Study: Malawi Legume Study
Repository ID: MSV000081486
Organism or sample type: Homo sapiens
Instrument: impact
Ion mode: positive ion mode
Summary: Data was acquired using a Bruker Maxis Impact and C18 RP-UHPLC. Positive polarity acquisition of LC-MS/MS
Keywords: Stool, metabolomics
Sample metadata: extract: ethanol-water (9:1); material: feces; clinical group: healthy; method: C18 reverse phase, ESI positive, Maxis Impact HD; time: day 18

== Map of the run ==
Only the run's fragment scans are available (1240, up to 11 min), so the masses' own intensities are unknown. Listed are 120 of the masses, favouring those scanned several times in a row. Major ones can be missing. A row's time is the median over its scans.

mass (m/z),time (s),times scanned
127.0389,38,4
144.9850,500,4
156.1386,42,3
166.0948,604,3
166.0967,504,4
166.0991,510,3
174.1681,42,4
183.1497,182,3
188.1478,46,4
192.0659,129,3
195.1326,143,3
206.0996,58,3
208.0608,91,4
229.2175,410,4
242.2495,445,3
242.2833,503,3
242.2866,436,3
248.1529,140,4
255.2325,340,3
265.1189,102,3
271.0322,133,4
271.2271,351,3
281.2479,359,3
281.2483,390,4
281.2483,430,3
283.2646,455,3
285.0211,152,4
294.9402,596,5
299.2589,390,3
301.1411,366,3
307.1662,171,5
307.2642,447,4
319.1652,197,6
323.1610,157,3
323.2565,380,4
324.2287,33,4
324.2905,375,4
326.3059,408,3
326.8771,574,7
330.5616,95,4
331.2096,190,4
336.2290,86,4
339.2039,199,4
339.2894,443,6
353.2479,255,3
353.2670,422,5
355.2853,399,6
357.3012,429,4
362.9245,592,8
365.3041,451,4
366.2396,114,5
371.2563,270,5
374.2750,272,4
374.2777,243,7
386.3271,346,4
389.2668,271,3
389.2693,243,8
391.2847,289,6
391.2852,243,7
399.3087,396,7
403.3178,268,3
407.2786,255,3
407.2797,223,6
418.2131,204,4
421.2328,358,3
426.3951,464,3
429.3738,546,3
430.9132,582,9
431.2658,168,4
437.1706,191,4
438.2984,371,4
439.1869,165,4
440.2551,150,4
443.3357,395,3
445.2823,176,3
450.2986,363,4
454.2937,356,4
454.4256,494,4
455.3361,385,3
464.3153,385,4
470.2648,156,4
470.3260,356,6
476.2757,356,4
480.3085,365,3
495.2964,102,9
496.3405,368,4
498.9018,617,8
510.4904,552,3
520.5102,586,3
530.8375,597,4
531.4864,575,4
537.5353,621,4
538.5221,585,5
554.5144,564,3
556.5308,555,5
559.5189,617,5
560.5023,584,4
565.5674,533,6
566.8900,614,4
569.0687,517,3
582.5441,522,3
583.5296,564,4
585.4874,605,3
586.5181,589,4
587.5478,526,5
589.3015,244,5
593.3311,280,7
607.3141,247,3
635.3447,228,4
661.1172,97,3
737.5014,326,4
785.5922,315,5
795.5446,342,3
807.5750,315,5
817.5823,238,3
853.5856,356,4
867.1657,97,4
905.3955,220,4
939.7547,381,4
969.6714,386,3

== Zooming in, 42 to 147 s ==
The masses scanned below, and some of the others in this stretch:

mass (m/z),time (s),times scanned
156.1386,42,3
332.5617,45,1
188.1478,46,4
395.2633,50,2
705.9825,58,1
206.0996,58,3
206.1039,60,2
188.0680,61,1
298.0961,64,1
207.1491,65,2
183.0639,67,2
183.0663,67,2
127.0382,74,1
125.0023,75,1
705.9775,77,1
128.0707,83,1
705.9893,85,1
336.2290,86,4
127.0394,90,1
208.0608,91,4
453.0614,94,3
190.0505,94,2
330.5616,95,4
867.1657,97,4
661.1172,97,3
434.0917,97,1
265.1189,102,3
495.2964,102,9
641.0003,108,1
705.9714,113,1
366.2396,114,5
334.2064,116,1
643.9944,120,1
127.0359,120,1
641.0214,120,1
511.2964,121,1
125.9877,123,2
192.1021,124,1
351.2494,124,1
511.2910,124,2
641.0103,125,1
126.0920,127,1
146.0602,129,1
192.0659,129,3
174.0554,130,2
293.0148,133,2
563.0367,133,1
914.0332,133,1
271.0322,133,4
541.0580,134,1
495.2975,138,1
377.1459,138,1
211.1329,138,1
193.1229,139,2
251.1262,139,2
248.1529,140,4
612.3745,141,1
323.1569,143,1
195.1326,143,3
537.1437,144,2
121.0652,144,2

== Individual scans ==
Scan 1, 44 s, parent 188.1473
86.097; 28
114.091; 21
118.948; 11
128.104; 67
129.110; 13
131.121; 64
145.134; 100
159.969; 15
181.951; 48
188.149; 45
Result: Small ions: 86.097 C5H12N+. Possible markers: 86.097 (leucine or isoleucine immonium).

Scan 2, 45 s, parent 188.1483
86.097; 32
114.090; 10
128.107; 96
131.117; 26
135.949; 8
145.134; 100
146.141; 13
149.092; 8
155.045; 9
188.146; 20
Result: Small ions: 146.141 C5H16N5+, 86.097 C5H12N+. Possible markers: 86.097 (leucine or isoleucine immonium).

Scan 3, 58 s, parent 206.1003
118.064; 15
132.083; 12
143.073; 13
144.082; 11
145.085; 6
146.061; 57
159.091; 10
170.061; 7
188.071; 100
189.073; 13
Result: Small ions: 144.082 C10H10N+.

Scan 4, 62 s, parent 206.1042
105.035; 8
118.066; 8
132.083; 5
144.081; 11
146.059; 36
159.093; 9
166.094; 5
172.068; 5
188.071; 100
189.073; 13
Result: Small ions: 144.081 C10H10N+.

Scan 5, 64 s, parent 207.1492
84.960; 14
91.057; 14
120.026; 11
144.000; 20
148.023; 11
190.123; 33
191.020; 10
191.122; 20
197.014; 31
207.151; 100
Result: Likely formula C12H18N2O ([M+H]+, ion C12H19N2O+).

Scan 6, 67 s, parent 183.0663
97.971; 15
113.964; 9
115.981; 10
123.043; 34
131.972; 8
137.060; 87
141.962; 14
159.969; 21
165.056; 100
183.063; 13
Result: Likely formula C9H10O4 ([M+H]+, ion C9H11O4+). This scan alone may not settle the call. Estimated probability 0.91.
Structure candidates for C9H10O4 [M+H]+, most likely first:
  3,5-Dihydroxyphenylpropionoic acid, O=C(O)CCc1cc(O)cc(O)c1: 23%
  Dihydrocaffeic acid, O=C(O)CCc1ccc(O)c(O)c1: 17%
  4-Hydroxyphenyllactic acid, CC(O)(C(=O)O)c1ccc(O)cc1: 6%
  O=C(O)CCc1ccc(O)cc1O: 4%
  other: 50%
Peak formulas, by exact mass:
  m/z 123.043 C7H7O2+
  m/z 137.060 C8H9O2+
  m/z 165.056 C9H9O3+

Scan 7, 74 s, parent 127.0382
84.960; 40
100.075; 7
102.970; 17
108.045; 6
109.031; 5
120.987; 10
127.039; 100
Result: Likely inorganic or metal-containing ion. Estimated probability 0.80.

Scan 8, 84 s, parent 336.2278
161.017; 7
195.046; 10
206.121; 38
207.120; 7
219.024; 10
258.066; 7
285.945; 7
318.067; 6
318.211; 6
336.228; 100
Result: The ion is C18H30N3O3+. This scan alone may not settle the call.

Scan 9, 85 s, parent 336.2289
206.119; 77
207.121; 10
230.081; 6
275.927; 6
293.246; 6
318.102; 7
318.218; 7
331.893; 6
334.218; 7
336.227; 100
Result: Tentative composition C18H30N3O3+. Estimated probability 0.56.
Peak formulas, by exact mass:
  m/z 206.119 C12H16NO2+
  m/z 318.218 C18H28N3O2+
  m/z 336.227 C18H30N3O3+ precursor

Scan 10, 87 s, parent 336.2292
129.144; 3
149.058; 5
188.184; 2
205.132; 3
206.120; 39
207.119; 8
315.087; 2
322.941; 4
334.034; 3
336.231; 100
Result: The ion is C18H30N3O3+. This scan alone may not settle the call.

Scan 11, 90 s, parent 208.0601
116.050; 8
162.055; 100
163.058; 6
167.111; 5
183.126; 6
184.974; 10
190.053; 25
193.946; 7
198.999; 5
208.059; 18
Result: Likely formula C10H9NO4 ([M+H]+, ion C10H10NO4+). This scan alone may not settle the call. Estimated probability 0.91.
Peak formulas, by exact mass:
  m/z 116.050 C8H6N+
  m/z 162.055 C9H8NO2+
  m/z 208.059 C10H10NO4+ precursor

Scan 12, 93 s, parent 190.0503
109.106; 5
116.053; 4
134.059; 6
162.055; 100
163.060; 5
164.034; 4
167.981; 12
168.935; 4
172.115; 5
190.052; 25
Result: Elutes with scan 11, and the two masses fit one molecule, C10H9NO4, as [M+H]+ there and [M+H-H2O]+ here. So this ion is probably C10H8NO3+.
Structure candidates for C10H7NO3 [M+H]+, most likely first:
  Kynurenic acid, O=C(O)c1cc(=O)c2ccccc2[nH]1: 25%
  8-hydroxy-2-quinolinecarboxylic acid, O=C(O)c1ccc2cccc(O)c2n1: 7%
  other: 68%
Peak formulas, by exact mass:
  m/z 134.059 C8H8NO+
  m/z 162.055 C9H8NO2+
  m/z 190.052 C10H8NO3+ precursor

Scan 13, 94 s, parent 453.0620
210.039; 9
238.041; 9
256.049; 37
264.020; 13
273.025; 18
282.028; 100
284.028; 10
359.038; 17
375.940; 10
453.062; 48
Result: Candidate ion formulas, none certain: C18H17N2O10S+, score 0.10.

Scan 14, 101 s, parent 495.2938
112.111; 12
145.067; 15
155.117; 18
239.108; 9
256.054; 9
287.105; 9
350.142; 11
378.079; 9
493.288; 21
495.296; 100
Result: Small ions: 112.111 C7H14N+.

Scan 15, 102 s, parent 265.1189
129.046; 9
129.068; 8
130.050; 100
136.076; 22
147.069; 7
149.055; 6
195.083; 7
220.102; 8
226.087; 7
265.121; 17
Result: [M+H]+ of C13H16N2O4; best candidate, uncertain: Phenylacetylglutamine, NC(=O)CCC(NC(=O)Cc1ccccc1)C(=O)O. Estimated probability 0.58. Class: Carboxylic acids and derivatives.
Structure candidates for C13H16N2O4 [M+H]+, most likely first:
  Phenylacetylglutamine, NC(=O)CCC(NC(=O)Cc1ccccc1)C(=O)O: 58%
  other: 42%
Peak formulas, by exact mass:
  m/z 130.050 C5H8NO3+
  m/z 136.076 C8H10NO+
  m/z 149.055 C4H9N2O4+
  m/z 265.121 C13H17N2O4+ precursor

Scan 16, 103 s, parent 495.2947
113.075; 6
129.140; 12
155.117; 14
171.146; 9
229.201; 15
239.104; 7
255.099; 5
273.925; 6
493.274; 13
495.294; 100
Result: Small ions: 129.140 C7H17N2+.

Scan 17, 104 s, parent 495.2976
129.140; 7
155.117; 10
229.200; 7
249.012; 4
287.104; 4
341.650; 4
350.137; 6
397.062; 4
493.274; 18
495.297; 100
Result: Unknown.

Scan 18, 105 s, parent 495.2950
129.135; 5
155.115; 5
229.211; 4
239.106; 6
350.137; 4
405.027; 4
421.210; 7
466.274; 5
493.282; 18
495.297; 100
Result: Unassigned.

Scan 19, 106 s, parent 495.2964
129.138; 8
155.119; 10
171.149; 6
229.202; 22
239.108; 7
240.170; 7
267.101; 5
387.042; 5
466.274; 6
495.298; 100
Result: Tentative composition C28H39N4O4+. This spectrum alone may not be enough to confirm it. Estimated probability 0.60.
Peak formulas, by exact mass:
  m/z 129.138 C7H17N2+
  m/z 155.119 C8H15N2O+
  m/z 171.149 C9H19N2O+
  m/z 229.202 C11H25N4O+
  m/z 239.108 C16H15O2+
  m/z 240.170 C12H22N3O2+
  m/z 267.101 C17H15O3+
  m/z 466.274 C27H36N3O4+
  m/z 495.298 C28H39N4O4+ precursor

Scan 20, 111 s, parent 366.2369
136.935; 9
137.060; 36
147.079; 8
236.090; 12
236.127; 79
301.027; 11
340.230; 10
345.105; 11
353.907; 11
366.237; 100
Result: Likely formula C19H31N3O4 ([M+H]+, ion C19H32N3O4+). Estimated probability 0.87. Class: Phenols. This scan alone may not settle the call.
Structure candidates for C19H31N3O4 [M+H]+, most likely first:
  COc1cc(CCC(=O)NCCCNCCCCNC(C)=O)ccc1O (in silico): 16%
  other: 84%
Peak formulas, by exact mass:
  m/z 137.060 C8H9O2+
  m/z 236.127 C13H18NO3+
  m/z 366.237 C19H32N3O4+ precursor

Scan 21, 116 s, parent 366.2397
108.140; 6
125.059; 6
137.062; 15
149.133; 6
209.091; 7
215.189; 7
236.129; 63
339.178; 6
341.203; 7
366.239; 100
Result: Likely formula C19H31N3O4 ([M+H]+, ion C19H32N3O4+). Estimated probability 0.90. Class: Phenols. This scan alone may not settle the call.
Structure candidates for C19H31N3O4 [M+H]+, most likely first:
  COc1cc(CCC(=O)NCCCNCCCCNC(C)=O)ccc1O (in silico): 18%
  other: 82%
Peak formulas, by exact mass:
  m/z 125.059 C7H9O2+
  m/z 149.133 C11H17+
  m/z 209.091 C10H13N2O3+
  m/z 236.129 C13H18NO3+
  m/z 366.239 C19H32N3O4+ precursor

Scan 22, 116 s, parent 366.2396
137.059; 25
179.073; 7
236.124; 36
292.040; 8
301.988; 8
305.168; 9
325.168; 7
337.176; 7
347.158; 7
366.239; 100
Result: The ion is C19H32N3O4+. This scan alone may not settle the call.

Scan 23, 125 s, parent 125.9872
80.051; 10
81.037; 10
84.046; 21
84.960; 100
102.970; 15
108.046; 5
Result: Probably not a sample metabolite as such: calcium adduct ion, CaC3H4NO2+. Estimated probability 0.65.

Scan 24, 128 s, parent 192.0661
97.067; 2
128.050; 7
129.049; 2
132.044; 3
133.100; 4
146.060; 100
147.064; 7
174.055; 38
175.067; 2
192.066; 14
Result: Likely (2-oxo-2,3-dihydro-1H-indol-3-yl)acetic acid, O=C(O)CC1C(O)=Nc2ccccc21 (C10H9NO3, [M+H]+). Estimated probability 0.78. Class: Indoles and derivatives.
Structure candidates for C10H9NO3 [M+H]+, most likely first:
  (2-oxo-2,3-dihydro-1H-indol-3-yl)acetic acid, O=C(O)CC1C(O)=Nc2ccccc21: 78%
  4-hydroxy-1,2-dihydroquinoline-2-carboxylic acid, O=C(O)C1C=C(O)c2ccccc2N1: 3%
  other: 19%
Peak formulas, by exact mass:
  m/z 128.050 C9H6N+
  m/z 146.060 C9H8NO+
  m/z 174.055 C10H8NO2+
  m/z 192.066 C10H10NO3+ precursor

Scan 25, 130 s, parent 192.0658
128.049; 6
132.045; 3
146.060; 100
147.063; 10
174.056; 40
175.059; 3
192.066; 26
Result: Likely (2-oxo-2,3-dihydro-1H-indol-3-yl)acetic acid, O=C(O)CC1C(O)=Nc2ccccc21 (C10H9NO3, [M+H]+). Estimated probability 0.78. Class: Indoles and derivatives.
Structure candidates for C10H9NO3 [M+H]+, most likely first:
  (2-oxo-2,3-dihydro-1H-indol-3-yl)acetic acid, O=C(O)CC1C(O)=Nc2ccccc21: 78%
  4-hydroxy-1,2-dihydroquinoline-2-carboxylic acid, O=C(O)C1C=C(O)c2ccccc2N1: 3%
  other: 19%
Peak formulas, by exact mass:
  m/z 128.049 C9H6N+
  m/z 146.060 C9H8NO+
  m/z 174.056 C10H8NO2+
  m/z 192.066 C10H10NO3+ precursor

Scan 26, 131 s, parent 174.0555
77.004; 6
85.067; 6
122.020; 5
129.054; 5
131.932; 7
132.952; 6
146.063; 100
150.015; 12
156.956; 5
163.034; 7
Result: Elutes with scan 24, and the two masses fit one molecule, C10H9NO3, as [M+H]+ there and [M+H-H2O]+ here. That would make the ion C10H8NO2+.

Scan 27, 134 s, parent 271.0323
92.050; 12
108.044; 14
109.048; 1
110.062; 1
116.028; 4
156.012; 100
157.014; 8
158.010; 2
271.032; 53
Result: Level 2: sulfamethizole | C9H10N4O2S2 | [M+H]+ | Cc1nnc(NS(=O)(=O)c2ccc(N)cc2)s1. (Benzene and substituted derivatives).
Peak formulas, by exact mass:
  m/z 92.050 C6H6N+ (*c1ccc(N)cc1)
  m/z 108.044 C6H6NO+
  m/z 116.028 C3H6N3S+
  m/z 156.012 C6H6NO2S+ (*S(=O)(=O)c1ccc(N)cc1)
  m/z 158.010 C6H8NS2+
  m/z 271.032 C9H11N4O2S2+ precursor

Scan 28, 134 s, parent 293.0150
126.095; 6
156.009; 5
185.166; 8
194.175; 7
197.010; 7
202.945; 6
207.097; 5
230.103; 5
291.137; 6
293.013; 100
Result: Appears at about the same time as scan 27, and together they fit one molecule, C9H10N4O2S2, as [M+H]+ there and [M+Na]+ here. So this ion is probably C9H10N4NaO2S2+.

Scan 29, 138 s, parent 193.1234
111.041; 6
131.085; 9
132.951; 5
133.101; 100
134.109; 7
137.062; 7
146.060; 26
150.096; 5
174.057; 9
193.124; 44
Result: Likely formula C12H16O2 ([M+H]+, ion C12H17O2+). Estimated probability 0.70.
Structure candidates for C12H16O2 [M+H]+, most likely first:
  CC(=O)OC1CC2CC1C1CC=CC21: 15%
  8-tricyclo[5.2.1.02,6]dec-4-enyl acetate, CC(=O)OC1CC2CC1C1C=CCC21: 9%
  other: 76%
Peak formulas, by exact mass:
  m/z 131.085 C10H11+
  m/z 133.101 C10H13+
  m/z 193.124 C12H17O2+ precursor

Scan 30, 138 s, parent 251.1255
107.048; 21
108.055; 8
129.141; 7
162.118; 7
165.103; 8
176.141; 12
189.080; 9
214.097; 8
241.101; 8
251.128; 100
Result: Tentative composition C12H20NaO4+. This scan alone may not settle the call.

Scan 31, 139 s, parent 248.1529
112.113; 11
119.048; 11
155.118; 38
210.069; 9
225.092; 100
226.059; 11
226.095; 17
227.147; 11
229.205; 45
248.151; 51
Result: Small ions: 112.113 C7H14N+.

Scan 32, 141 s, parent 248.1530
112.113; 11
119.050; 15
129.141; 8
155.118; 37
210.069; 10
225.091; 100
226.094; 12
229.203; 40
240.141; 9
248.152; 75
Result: Small ions: 112.113 C7H14N+.

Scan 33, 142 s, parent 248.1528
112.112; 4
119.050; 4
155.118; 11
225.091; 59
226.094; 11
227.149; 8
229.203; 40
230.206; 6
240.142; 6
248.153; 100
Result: Small ions: 112.112 C7H14N+.

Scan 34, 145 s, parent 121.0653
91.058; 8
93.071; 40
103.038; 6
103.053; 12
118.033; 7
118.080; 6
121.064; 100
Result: The ion is C8H9O+. This scan alone may not settle the call. Estimated probability 0.91.
Peak formulas, by exact mass:
  m/z 93.071 C7H9+
  m/z 103.053 C8H7+
  m/z 121.064 C8H9O+ precursor

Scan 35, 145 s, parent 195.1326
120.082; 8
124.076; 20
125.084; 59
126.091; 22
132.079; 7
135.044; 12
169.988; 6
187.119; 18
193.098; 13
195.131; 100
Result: No confident match or formula.

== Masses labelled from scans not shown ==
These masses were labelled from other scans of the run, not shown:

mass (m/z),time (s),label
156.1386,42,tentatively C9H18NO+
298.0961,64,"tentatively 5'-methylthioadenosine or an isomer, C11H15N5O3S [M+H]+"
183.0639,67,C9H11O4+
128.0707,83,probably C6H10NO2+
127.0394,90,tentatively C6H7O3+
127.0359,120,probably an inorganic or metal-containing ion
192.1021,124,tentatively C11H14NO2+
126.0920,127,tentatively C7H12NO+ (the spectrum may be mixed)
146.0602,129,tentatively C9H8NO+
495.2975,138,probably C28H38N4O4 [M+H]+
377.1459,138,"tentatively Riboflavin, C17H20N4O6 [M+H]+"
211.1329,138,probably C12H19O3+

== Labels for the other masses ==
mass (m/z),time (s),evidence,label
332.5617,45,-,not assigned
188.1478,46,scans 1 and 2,not assigned
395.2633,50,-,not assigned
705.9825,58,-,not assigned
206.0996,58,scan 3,not assigned
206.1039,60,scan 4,not assigned
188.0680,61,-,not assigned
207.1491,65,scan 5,probably C12H18N2O [M+H]+
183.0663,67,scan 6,probably C9H10O4 [M+H]+
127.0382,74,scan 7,probably an inorganic or metal-containing ion
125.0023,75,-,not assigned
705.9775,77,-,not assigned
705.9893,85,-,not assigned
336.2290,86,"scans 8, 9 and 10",probably C18H30N3O3+
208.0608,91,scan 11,probably C10H9NO4 [M+H]+
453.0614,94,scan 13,not assigned
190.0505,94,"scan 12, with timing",probably [M+H-H2O]+ of the molecule that gives 208.0608 (C10H9NO4)
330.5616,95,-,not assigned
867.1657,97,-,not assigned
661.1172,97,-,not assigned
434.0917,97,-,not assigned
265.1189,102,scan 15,"tentatively Phenylacetylglutamine, C13H16N2O4 [M+H]+"
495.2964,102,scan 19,tentatively C28H39N4O4+
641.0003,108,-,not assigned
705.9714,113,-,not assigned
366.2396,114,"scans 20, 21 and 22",probably C19H31N3O4 [M+H]+
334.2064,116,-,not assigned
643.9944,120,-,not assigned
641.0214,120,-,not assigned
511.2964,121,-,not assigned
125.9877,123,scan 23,probably a calcium adduct ion
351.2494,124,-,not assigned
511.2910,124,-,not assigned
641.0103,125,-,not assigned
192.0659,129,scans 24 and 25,"likely (2-oxo-2,3-dihydro-1H-indol-3-yl)acetic acid, C10H9NO3 [M+H]+"
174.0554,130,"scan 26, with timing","probably [M+H-H2O]+ of the molecule that gives 192.0659 (likely (2-oxo-2,3-dihydro-1H-indol-3-yl)acetic acid)"
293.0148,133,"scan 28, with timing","probably [M+Na]+ of the molecule that gives 271.0322 (putatively sulfamethizole), often an added standard"
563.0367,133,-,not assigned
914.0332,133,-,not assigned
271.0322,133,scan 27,"putatively sulfamethizole, C9H10N4O2S2 [M+H]+, often an added standard"
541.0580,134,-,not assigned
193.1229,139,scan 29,probably C12H16O2 [M+H]+
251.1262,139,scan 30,tentatively C12H20NaO4+
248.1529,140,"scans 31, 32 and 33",not assigned
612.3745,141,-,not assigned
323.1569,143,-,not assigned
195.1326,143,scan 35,not assigned
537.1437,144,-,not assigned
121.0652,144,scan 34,probably C8H9O+

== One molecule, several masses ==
- At 91 s, 2 masses probably come from one molecule, C10H9NO4: 208.0608 [M+H]+ and 190.0505 [M+H-H2O]+.
- At 129 s, 2 masses probably come from one molecule, likely (2-oxo-2,3-dihydro-1H-indol-3-yl)acetic acid (C10H9NO3): 192.0659 [M+H]+ and 174.0554 [M+H-H2O]+.
- At 133 s, 2 masses probably come from one molecule, putatively sulfamethizole (C9H10N4O2S2), often an added standard: 271.0322 [M+H]+ and 293.0148 [M+Na]+.